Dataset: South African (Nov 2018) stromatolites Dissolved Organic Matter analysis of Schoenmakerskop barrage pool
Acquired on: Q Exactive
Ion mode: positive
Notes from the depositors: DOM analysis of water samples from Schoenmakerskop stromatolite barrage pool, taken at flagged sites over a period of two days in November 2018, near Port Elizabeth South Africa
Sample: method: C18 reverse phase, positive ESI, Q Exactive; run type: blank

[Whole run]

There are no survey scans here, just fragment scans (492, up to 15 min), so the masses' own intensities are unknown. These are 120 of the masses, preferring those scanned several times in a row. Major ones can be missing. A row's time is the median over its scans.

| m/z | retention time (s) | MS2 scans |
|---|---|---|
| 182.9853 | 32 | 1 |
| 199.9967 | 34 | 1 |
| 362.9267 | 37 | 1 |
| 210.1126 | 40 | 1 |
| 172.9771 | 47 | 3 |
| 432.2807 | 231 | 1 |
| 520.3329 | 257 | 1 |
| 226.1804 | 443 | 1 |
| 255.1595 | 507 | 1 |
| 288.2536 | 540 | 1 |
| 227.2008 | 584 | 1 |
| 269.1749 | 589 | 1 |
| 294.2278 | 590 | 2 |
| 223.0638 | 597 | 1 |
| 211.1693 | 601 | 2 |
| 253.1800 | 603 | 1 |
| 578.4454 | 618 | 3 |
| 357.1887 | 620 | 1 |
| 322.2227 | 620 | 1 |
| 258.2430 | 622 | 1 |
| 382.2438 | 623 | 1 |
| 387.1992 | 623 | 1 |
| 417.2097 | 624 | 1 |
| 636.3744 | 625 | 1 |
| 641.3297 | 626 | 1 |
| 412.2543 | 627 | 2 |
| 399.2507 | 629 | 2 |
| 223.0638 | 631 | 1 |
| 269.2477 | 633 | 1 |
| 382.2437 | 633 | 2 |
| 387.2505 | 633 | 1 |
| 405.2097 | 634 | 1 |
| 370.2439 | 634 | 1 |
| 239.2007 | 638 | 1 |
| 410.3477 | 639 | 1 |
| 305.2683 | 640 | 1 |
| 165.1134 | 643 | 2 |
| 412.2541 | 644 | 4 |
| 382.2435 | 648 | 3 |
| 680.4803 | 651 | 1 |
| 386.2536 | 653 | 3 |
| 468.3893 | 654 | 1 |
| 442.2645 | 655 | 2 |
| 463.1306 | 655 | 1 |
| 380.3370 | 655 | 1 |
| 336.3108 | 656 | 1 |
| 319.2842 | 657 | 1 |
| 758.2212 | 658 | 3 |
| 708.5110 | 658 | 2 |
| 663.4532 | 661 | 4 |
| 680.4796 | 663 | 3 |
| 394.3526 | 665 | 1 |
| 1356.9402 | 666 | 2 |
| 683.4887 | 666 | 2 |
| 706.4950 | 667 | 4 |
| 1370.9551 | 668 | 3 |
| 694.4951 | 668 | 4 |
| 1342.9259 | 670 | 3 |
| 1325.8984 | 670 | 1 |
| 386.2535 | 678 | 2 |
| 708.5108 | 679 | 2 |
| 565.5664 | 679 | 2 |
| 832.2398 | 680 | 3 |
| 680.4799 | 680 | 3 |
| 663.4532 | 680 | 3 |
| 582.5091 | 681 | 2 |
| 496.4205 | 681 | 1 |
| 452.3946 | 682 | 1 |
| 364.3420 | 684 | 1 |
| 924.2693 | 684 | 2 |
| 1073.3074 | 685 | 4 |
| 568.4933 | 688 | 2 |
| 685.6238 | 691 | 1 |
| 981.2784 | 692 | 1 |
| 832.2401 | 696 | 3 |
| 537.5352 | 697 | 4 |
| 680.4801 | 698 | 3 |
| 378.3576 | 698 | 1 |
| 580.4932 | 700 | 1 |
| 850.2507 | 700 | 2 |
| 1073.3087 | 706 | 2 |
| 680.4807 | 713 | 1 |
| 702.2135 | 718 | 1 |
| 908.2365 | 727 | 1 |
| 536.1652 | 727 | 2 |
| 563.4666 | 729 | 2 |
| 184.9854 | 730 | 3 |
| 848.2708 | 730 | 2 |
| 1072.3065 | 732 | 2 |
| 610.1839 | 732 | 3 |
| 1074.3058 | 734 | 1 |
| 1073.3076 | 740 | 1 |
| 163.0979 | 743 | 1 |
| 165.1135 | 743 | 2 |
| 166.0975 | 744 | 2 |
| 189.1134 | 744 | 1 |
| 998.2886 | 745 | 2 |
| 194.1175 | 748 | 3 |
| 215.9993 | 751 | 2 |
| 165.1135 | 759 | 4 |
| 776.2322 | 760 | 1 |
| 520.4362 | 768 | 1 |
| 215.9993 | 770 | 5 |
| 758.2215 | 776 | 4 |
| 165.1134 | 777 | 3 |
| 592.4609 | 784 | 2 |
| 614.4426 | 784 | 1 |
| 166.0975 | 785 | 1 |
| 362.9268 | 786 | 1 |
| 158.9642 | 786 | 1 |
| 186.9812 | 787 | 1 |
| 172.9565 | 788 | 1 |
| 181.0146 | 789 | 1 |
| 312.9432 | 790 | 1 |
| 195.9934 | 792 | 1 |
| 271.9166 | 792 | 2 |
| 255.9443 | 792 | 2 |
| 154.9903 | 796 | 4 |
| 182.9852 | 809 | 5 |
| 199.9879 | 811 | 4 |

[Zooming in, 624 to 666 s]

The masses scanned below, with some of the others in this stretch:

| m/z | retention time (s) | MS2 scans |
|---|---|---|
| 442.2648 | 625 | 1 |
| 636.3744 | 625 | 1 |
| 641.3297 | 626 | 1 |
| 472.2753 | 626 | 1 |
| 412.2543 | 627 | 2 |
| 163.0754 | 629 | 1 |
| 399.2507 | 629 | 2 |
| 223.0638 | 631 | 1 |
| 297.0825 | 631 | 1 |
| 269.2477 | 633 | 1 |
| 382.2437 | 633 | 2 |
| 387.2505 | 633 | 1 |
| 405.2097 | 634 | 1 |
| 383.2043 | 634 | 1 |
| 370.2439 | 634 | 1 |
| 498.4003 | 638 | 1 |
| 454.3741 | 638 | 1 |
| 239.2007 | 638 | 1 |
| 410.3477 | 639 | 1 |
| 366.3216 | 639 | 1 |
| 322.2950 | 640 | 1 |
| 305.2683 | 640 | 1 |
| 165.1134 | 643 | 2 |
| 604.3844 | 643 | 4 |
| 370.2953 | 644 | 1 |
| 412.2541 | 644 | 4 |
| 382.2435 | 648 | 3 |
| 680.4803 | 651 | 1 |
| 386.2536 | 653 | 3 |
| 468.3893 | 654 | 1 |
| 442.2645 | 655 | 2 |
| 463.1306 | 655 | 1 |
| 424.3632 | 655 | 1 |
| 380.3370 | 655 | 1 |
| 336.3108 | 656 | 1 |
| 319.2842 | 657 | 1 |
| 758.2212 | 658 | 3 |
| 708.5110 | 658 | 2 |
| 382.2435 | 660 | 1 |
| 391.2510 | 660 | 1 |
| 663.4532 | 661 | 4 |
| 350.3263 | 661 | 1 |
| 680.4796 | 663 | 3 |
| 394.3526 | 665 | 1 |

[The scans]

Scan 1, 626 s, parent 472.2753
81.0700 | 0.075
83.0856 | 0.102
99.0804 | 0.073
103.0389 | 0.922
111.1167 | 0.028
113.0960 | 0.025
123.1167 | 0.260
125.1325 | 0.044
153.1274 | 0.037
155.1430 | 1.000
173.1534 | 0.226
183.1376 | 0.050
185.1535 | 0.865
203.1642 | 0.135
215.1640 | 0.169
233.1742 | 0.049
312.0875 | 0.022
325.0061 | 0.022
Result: Likely formula C20H38O11 ([M+NH4]+, ion C20H42NO11+).
Peaks: 81.0700 = C6H9+; 83.0856 = C6H11+; 99.0804 = C6H11O+; 103.0389 = C4H7O3+; 123.1167 = C9H15+; 125.1325 = C9H17+; 155.1430 = C10H19O+; 173.1534 = C10H21O2+; 183.1376 = C11H19O2+; 185.1535 = C11H21O2+; 203.1642 = C11H23O3+; 215.1640 = C12H23O3+; 233.1742 = C12H25O4+

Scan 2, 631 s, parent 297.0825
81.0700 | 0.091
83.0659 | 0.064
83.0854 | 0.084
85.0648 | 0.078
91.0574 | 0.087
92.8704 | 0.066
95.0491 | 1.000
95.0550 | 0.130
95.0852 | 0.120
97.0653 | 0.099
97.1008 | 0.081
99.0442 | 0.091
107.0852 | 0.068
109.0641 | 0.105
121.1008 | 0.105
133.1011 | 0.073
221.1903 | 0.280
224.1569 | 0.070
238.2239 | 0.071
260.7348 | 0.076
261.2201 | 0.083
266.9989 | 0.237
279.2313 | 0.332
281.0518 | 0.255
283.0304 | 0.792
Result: Small ions: 133.1011 C10H13+, 107.0852 C8H11+, 99.0442 C5H7O2+, 97.0653 C6H9O+, 95.0852 C7H11+, 95.0491 C6H7O+, 85.0648 C5H9O+, 83.0854 C6H11+, 81.0700 C6H9+. No confident formula. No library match.

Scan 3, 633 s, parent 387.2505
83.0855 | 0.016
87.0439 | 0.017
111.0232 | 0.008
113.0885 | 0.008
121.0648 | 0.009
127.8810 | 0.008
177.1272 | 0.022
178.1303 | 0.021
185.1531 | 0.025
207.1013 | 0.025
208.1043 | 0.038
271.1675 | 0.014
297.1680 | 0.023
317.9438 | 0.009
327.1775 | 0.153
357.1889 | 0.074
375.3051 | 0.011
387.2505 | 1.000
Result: Tentative composition C19H40KO5+. Another ion of the same compound would help confirm this.

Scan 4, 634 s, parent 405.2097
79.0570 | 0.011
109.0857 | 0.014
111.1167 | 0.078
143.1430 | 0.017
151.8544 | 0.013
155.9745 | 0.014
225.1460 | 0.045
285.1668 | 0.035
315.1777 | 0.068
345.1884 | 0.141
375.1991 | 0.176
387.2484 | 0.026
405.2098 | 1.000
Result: Tentative composition C17H34NaO9+.
Peaks: 111.1167 = C8H15+; 143.1430 = C9H19O+; 225.1460 = C11H22NaO3+ (loss of C6H12O6); 285.1668 = C13H26NaO5+ (loss of C4H8O4); 315.1777 = C14H28NaO6+ (loss of C3H6O3); 345.1884 = C15H30NaO7+ (loss of C2H4O2); 375.1991 = C16H32NaO8+ (loss of CH2O); 405.2098 = C17H34NaO9+ (precursor)

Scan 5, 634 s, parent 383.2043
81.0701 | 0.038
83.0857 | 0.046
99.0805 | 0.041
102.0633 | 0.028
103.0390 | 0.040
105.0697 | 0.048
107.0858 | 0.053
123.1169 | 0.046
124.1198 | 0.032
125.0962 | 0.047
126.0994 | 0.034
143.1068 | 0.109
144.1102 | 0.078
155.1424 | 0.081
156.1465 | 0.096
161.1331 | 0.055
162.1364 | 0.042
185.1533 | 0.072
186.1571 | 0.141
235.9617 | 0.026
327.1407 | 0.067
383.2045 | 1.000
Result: Composition C18H32NaO7+; not identified further. Another ion of the same compound would help confirm this.
Peaks: 81.0701 = C6H9+; 83.0857 = C6H11+; 99.0805 = C6H11O+; 103.0390 = C4H7O3+; 105.0697 = C8H9+; 107.0858 = C8H11+; 123.1169 = C9H15+; 125.0962 = C8H13O+; 143.1068 = C8H15O2+; 155.1424 = C10H19O+; 161.1331 = C12H17+; 185.1533 = C11H21O2+ (loss of C7H11NaO5); 327.1407 = C14H24NaO7+ (loss of C4H8); 383.2045 = C18H32NaO7+ (precursor)

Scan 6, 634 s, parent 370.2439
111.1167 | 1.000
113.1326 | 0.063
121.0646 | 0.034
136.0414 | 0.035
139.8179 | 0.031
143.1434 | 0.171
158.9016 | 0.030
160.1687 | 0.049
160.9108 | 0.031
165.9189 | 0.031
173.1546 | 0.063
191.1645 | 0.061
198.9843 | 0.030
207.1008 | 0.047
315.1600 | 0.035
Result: Tentative composition C16H36NO8+.
Peaks: 111.1167 = C8H15+; 113.1326 = C8H17+; 143.1434 = C9H19O+; 160.1687 = C9H22NO+; 191.1645 = C10H23O3+ (loss of C6H13NO5)

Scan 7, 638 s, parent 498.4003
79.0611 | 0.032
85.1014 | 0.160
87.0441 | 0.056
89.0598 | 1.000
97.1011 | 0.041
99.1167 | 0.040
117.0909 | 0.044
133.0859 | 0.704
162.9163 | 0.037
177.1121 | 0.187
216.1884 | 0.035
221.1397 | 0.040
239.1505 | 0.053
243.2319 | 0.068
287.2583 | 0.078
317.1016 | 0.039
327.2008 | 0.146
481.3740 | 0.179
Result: Tentatively CCCCCCCCCCCOCCOCCOCCOCCOCCOCCOCCO or a related isomer (C25H52O8, [M+NH4]+).
Peaks: 85.1014 = C6H13+; 87.0441 = C4H7O2+; 89.0598 = C4H9O2+; 97.1011 = C7H13+; 117.0909 = C6H13O2+; 133.0859 = C6H13O3+; 177.1121 = C8H17O4+; 243.2319 = C15H31O2+; 327.2008 = C14H31O8+ (loss of C11H25N); 481.3740 = C25H53O8+ (loss of NH3)

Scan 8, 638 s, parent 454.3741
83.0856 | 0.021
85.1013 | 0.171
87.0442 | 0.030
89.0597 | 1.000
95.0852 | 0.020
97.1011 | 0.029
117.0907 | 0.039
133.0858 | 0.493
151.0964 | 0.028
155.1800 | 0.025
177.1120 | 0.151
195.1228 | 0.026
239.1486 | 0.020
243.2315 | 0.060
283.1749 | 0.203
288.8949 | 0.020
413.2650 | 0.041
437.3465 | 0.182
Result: Tentatively CCCCCCCCCCCOCCOCCOCCOCCOCCOCCO or a related isomer (C23H48O7, [M+NH4]+).
Peaks: 85.1013 = C6H13+; 89.0597 = C4H9O2+; 133.0858 = C6H13O3+; 177.1120 = C8H17O4+; 243.2315 = C15H31O2+; 283.1749 = C12H27O7+ (loss of C11H25N); 437.3465 = C23H49O7+ (loss of NH3)

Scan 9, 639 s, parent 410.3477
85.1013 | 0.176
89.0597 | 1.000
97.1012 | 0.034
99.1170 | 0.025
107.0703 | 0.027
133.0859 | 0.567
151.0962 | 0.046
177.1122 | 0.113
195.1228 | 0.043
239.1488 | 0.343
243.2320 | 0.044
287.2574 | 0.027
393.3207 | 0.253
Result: Tentatively 2-[2-[2-[2-(2-undecoxyethoxy)ethoxy]ethoxy]ethoxy]ethanol, CCCCCCCCCCCOCCOCCOCCOCCOCCO or a related isomer (C21H44O6, [M+NH4]+).
Peaks: 85.1013 = C6H13+; 151.0962 = C6H15O4+; 195.1228 = C8H19O5+; 239.1488 = C10H23O6+ (loss of C11H25N); 393.3207 = C21H45O6+ (loss of NH3)

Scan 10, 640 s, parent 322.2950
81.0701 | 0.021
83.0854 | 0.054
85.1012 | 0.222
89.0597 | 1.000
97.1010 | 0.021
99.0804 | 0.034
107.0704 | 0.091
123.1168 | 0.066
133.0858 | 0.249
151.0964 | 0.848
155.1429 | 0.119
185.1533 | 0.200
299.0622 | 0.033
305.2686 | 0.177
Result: Tentatively 2-[2-(2-undecoxyethoxy)ethoxy]ethanol, CCCCCCCCCCCOCCOCCOCCO or a related isomer (C17H36O4, [M+NH4]+).
Peaks: 83.0854 = C6H11+; 85.1012 = C6H13+; 107.0704 = C4H11O3+; 123.1168 = C9H15+; 151.0964 = C6H15O4+ (loss of C11H25N); 155.1429 = C10H19O+; 305.2686 = C17H37O4+ (loss of NH3)

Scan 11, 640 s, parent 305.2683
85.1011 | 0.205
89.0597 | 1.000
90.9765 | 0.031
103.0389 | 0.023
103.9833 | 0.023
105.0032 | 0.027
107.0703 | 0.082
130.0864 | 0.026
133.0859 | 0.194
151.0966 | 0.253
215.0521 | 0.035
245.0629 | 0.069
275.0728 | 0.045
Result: Elutes with scan 10, and the two masses fit one molecule, C17H36O4, as [M+NH4]+ there and [M+H]+ here. Tentatively 2-[2-(2-undecoxyethoxy)ethoxy]ethanol, CCCCCCCCCCCOCCOCCOCCO or a related isomer (C17H36O4, [M+H]+).
Peaks: 85.1011 = C6H13+; 107.0703 = C4H11O3+ (loss of C13H26O); 151.0966 = C6H15O4+ (loss of C11H22)

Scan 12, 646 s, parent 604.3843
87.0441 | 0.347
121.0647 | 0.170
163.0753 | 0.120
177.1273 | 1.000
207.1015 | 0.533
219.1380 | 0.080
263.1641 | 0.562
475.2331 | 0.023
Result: [M+NH4]+ of C34H50O8, probably Cc1cc(CCC(=O)OCCOCCOCCOC(=O)CCc2cc(C)c(O)c(C(C)(C)C)c2)cc(C(C)(C)C)c1O. Class: Benzene and substituted derivatives.
Peaks: 87.0441 = C4H7O2+; 121.0647 = C8H9O+; 163.0753 = C10H11O2+; 177.1273 = C12H17O+ (piece *Cc1cc(C)c(O)c(C(C)(C)C)c1); 207.1015 = C12H15O3+; 219.1380 = C14H19O2+ (piece *C(=O)CCc1cc(C)c(O)c(C(C)(C)C)c1); 263.1641 = C16H23O3+ (piece *CCOC(=O)CCc1cc(C)c(O)c(C(C)(C)C)c1)
Structure candidates for C34H50O8 [M+NH4]+, most likely first: 85% Cc1cc(CCC(=O)OCCOCCOCCOC(=O)CCc2cc(C)c(O)c(C(C)(C)C)c2)cc(C(C)(C)C)c1O; 15% not listed

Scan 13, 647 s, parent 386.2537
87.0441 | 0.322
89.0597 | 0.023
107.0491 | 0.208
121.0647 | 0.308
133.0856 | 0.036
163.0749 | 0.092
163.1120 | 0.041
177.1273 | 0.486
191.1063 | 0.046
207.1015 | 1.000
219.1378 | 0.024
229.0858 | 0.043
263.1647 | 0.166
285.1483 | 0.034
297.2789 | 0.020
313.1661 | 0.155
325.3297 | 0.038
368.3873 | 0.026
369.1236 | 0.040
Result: [M+NH4]+ of C20H32O6, probably Cc1cc(CCC(=O)OCCOCCOCCO)cc(C(C)(C)C)c1O.
Peaks: 87.0441 = C4H7O2+; 107.0491 = C7H7O+ hydroxybenzyl; 121.0647 = C8H9O+; 163.0749 = C10H11O2+; 163.1120 = C11H15O+ (piece *c1cc(C)c(O)c(C(C)(C)C)c1); 177.1273 = C12H17O+ (piece *Cc1cc(C)c(O)c(C(C)(C)C)c1); 191.1063 = C12H15O2+; 207.1015 = C12H15O3+; 313.1661 = C16H25O6+ (piece *c1cc(CCC(=O)OCCOCCOCCO)cc(C)c1O)
Structure candidates for C20H32O6 [M+NH4]+, most likely first: 79% Cc1cc(CCC(=O)OCCOCCOCCO)cc(C(C)(C)C)c1O; 21% not listed

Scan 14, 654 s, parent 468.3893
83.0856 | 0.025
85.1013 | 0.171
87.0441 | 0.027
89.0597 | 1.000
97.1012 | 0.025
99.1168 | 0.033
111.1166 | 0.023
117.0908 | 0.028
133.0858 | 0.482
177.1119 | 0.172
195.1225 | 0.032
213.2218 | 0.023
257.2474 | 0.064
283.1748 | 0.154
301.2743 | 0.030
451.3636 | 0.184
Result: Likely formula C24H50O7 ([M+NH4]+, ion C24H54NO7+).
Peaks: 85.1013 = C6H13+; 257.2474 = C16H33O2+; 283.1748 = C12H27O7+ (loss of C12H27N); 451.3636 = C24H51O7+ (loss of NH3)
Structure candidates for C24H50O7 [M+NH4]+, most likely first: 23% Hexaethylene glycol monododecyl ether, CCCCCCCCCCCCOCCOCCOCCOCCOCCOCCO; 5% CCCCCCCCCCC(C)OCCOCCOCCOCCOCCOCCO (in silico); 72% not listed

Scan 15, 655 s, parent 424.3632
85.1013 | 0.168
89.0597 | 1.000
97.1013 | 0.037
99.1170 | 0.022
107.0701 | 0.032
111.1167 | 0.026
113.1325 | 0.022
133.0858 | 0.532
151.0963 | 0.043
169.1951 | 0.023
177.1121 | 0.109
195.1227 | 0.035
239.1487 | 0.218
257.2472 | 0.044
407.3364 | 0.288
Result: Tentatively Laureth-5, CCCCCCCCCCCCOCCOCCOCCOCCOCCO or a related isomer (C22H46O6, [M+NH4]+). Class: Organooxygen compounds.
Peaks: 85.1013 = C6H13+; 151.0963 = C6H15O4+; 239.1487 = C10H23O6+ (loss of C12H27N); 407.3364 = C22H47O6+ (loss of NH3)

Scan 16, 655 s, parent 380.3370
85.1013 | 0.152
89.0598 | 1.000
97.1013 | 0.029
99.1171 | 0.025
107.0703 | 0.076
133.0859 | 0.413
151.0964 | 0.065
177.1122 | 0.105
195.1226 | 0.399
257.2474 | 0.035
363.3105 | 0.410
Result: Likely 3,6,9,12-Tetraoxatetracosan-1-ol, CCCCCCCCCCCCOCCOCCOCCOCCO or a close isomer (C20H42O5, [M+NH4]+).
Peaks: 85.1013 = C6H13+; 107.0703 = C4H11O3+; 151.0964 = C6H15O4+; 195.1226 = C8H19O5+ (loss of C12H27N); 363.3105 = C20H43O5+ (loss of NH3)

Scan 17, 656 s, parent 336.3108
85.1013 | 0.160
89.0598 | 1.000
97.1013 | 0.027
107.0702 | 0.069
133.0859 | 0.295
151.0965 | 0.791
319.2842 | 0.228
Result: Likely Triethylene Glycol Monododecyl Ether, CCCCCCCCCCCCOCCOCCOCCO or a close isomer (C18H38O4, [M+NH4]+).
Peaks: 85.1013 = C6H13+; 107.0702 = C4H11O3+; 151.0965 = C6H15O4+ (loss of C12H27N); 319.2842 = C18H39O4+ (loss of NH3)

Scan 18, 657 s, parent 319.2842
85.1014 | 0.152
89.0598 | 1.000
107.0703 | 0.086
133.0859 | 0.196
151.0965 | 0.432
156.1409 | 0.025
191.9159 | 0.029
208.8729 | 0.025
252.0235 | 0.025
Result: Elutes with scan 17, and together they fit one molecule, C18H38O4, as [M+NH4]+ there and [M+H]+ here. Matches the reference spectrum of Triethylene Glycol Monododecyl Ether. Formula C18H38O4, ion [M+H]+, structure CCCCCCCCCCCCOCCOCCOCCO. Chain, branch and double-bond positions are not determined.
Peaks: 85.1014 = C6H13+; 107.0703 = C4H11O3+; 151.0965 = C6H15O4+ (loss of C12H24)

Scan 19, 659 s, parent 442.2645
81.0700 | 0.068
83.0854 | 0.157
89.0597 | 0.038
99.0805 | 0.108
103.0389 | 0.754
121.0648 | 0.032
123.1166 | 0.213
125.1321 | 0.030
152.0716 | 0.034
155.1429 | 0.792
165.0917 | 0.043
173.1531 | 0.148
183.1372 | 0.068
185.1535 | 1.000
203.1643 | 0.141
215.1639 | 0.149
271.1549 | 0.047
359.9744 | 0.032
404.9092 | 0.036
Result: Likely formula C19H36O10 ([M+NH4]+, ion C19H40NO10+).
Peaks: 81.0700 = C6H9+; 83.0854 = C6H11+; 99.0805 = C6H11O+; 103.0389 = C4H7O3+; 123.1166 = C9H15+; 155.1429 = C10H19O+; 165.0917 = C10H13O2+; 173.1531 = C10H21O2+; 183.1372 = C11H19O2+; 185.1535 = C11H21O2+; 203.1643 = C11H23O3+; 215.1639 = C12H23O3+

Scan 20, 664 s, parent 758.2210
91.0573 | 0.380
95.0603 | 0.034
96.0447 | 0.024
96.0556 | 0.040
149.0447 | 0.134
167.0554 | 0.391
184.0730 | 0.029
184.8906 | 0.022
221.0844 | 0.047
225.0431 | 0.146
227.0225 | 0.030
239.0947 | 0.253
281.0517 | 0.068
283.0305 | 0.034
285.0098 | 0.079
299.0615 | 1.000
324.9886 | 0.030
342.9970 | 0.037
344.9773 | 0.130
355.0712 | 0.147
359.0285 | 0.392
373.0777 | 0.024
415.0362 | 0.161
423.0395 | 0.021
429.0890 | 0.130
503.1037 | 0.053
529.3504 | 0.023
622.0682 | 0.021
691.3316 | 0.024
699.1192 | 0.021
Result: Likely siloxane background ion.

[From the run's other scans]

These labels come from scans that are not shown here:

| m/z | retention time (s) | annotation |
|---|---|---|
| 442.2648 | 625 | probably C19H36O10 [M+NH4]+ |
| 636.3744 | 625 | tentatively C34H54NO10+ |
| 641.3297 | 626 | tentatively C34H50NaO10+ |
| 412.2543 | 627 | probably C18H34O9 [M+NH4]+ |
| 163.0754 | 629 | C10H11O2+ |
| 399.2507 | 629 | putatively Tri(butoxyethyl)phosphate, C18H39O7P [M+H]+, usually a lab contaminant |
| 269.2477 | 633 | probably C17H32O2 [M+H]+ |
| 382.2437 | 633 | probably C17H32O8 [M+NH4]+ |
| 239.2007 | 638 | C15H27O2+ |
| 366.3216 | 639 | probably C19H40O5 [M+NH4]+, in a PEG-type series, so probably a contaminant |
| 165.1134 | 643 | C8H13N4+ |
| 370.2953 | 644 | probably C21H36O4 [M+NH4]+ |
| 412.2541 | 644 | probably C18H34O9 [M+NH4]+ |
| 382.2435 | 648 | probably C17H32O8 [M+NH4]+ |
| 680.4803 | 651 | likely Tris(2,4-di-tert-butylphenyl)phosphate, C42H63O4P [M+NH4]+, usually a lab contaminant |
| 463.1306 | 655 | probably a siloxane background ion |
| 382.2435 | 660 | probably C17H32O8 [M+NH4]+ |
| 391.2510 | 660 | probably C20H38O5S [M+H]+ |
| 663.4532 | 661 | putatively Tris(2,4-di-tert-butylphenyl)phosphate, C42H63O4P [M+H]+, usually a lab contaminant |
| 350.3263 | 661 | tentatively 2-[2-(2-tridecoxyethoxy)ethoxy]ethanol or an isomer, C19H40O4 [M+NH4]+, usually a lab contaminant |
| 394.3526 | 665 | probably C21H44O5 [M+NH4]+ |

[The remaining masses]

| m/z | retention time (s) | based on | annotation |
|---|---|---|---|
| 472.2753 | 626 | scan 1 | probably C20H38O11 [M+NH4]+ |
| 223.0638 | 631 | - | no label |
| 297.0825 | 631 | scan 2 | no label |
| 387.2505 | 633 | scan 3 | tentatively C19H40KO5+ |
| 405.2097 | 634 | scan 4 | tentatively C17H34NaO9+ |
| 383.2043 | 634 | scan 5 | probably C18H32NaO7+ |
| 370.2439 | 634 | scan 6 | tentatively C16H36NO8+ |
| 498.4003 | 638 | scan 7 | tentatively CCCCCCCCCCCOCCOCCOCCOCCOCCOCCOCCO or an isomer, C25H52O8 [M+NH4]+, usually a lab contaminant |
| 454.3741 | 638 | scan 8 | tentatively CCCCCCCCCCCOCCOCCOCCOCCOCCOCCO or an isomer, C23H48O7 [M+NH4]+, usually a lab contaminant |
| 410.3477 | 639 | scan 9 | tentatively 2-[2-[2-[2-(2-undecoxyethoxy)ethoxy]ethoxy]ethoxy]ethanol or an isomer, C21H44O6 [M+NH4]+, usually a lab contaminant |
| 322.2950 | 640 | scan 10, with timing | probably [M+NH4]+ of the molecule that gives 305.2683 (tentatively 2-[2-(2-undecoxyethoxy)ethoxy]ethanol or an isomer), usually a lab contaminant |
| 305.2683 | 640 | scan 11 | tentatively 2-[2-(2-undecoxyethoxy)ethoxy]ethanol or an isomer, C17H36O4 [M+H]+, usually a lab contaminant |
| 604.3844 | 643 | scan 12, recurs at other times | likely Cc1cc(CCC(=O)OCCOCCOCCOC(=O)CCc2cc(C)c(O)c(C(C)(C)C)c2)cc(C(C)(C)C)c1O, C34H50O8 [M+NH4]+, usually a lab contaminant (perhaps background, or a peak's tail) |
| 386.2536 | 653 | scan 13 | likely Cc1cc(CCC(=O)OCCOCCOCCO)cc(C(C)(C)C)c1O, C20H32O6 [M+NH4]+, usually a lab contaminant |
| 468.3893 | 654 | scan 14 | probably C24H50O7 [M+NH4]+ |
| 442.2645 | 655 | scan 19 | probably C19H36O10 [M+NH4]+ |
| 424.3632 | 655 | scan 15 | tentatively Laureth-5 or an isomer, C22H46O6 [M+NH4]+, usually a lab contaminant |
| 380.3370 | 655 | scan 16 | likely 3,6,9,12-Tetraoxatetracosan-1-ol or an isomer, C20H42O5 [M+NH4]+, usually a lab contaminant |
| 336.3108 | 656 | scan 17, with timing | probably [M+NH4]+ of the molecule that gives 319.2842 (putatively Triethylene Glycol Monododecyl Ether or an isomer), usually a lab contaminant |
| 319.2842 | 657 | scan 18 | putatively Triethylene Glycol Monododecyl Ether or an isomer, C18H38O4 [M+H]+, usually a lab contaminant |
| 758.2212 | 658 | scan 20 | probably a siloxane background ion |
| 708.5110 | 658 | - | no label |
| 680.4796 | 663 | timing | probably [M+NH4]+ of the molecule that gives 663.4532 (putatively Tris(2,4-di-tert-butylphenyl)phosphate), usually a lab contaminant |

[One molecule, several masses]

- At 640 s, 2 masses probably come from one molecule, tentatively 2-[2-(2-undecoxyethoxy)ethoxy]ethanol or an isomer (C17H36O4), usually a lab contaminant: 305.2683 [M+H]+ and 322.2950 [M+NH4]+.
- At 657 s, 2 masses probably come from one molecule, putatively Triethylene Glycol Monododecyl Ether or an isomer (C18H38O4), usually a lab contaminant: 319.2842 [M+H]+ and 336.3108 [M+NH4]+.
- At 661 s, 2 masses probably come from one molecule, putatively Tris(2,4-di-tert-butylphenyl)phosphate (C42H63O4P), usually a lab contaminant: 663.4532 [M+H]+ and 680.4796 [M+NH4]+.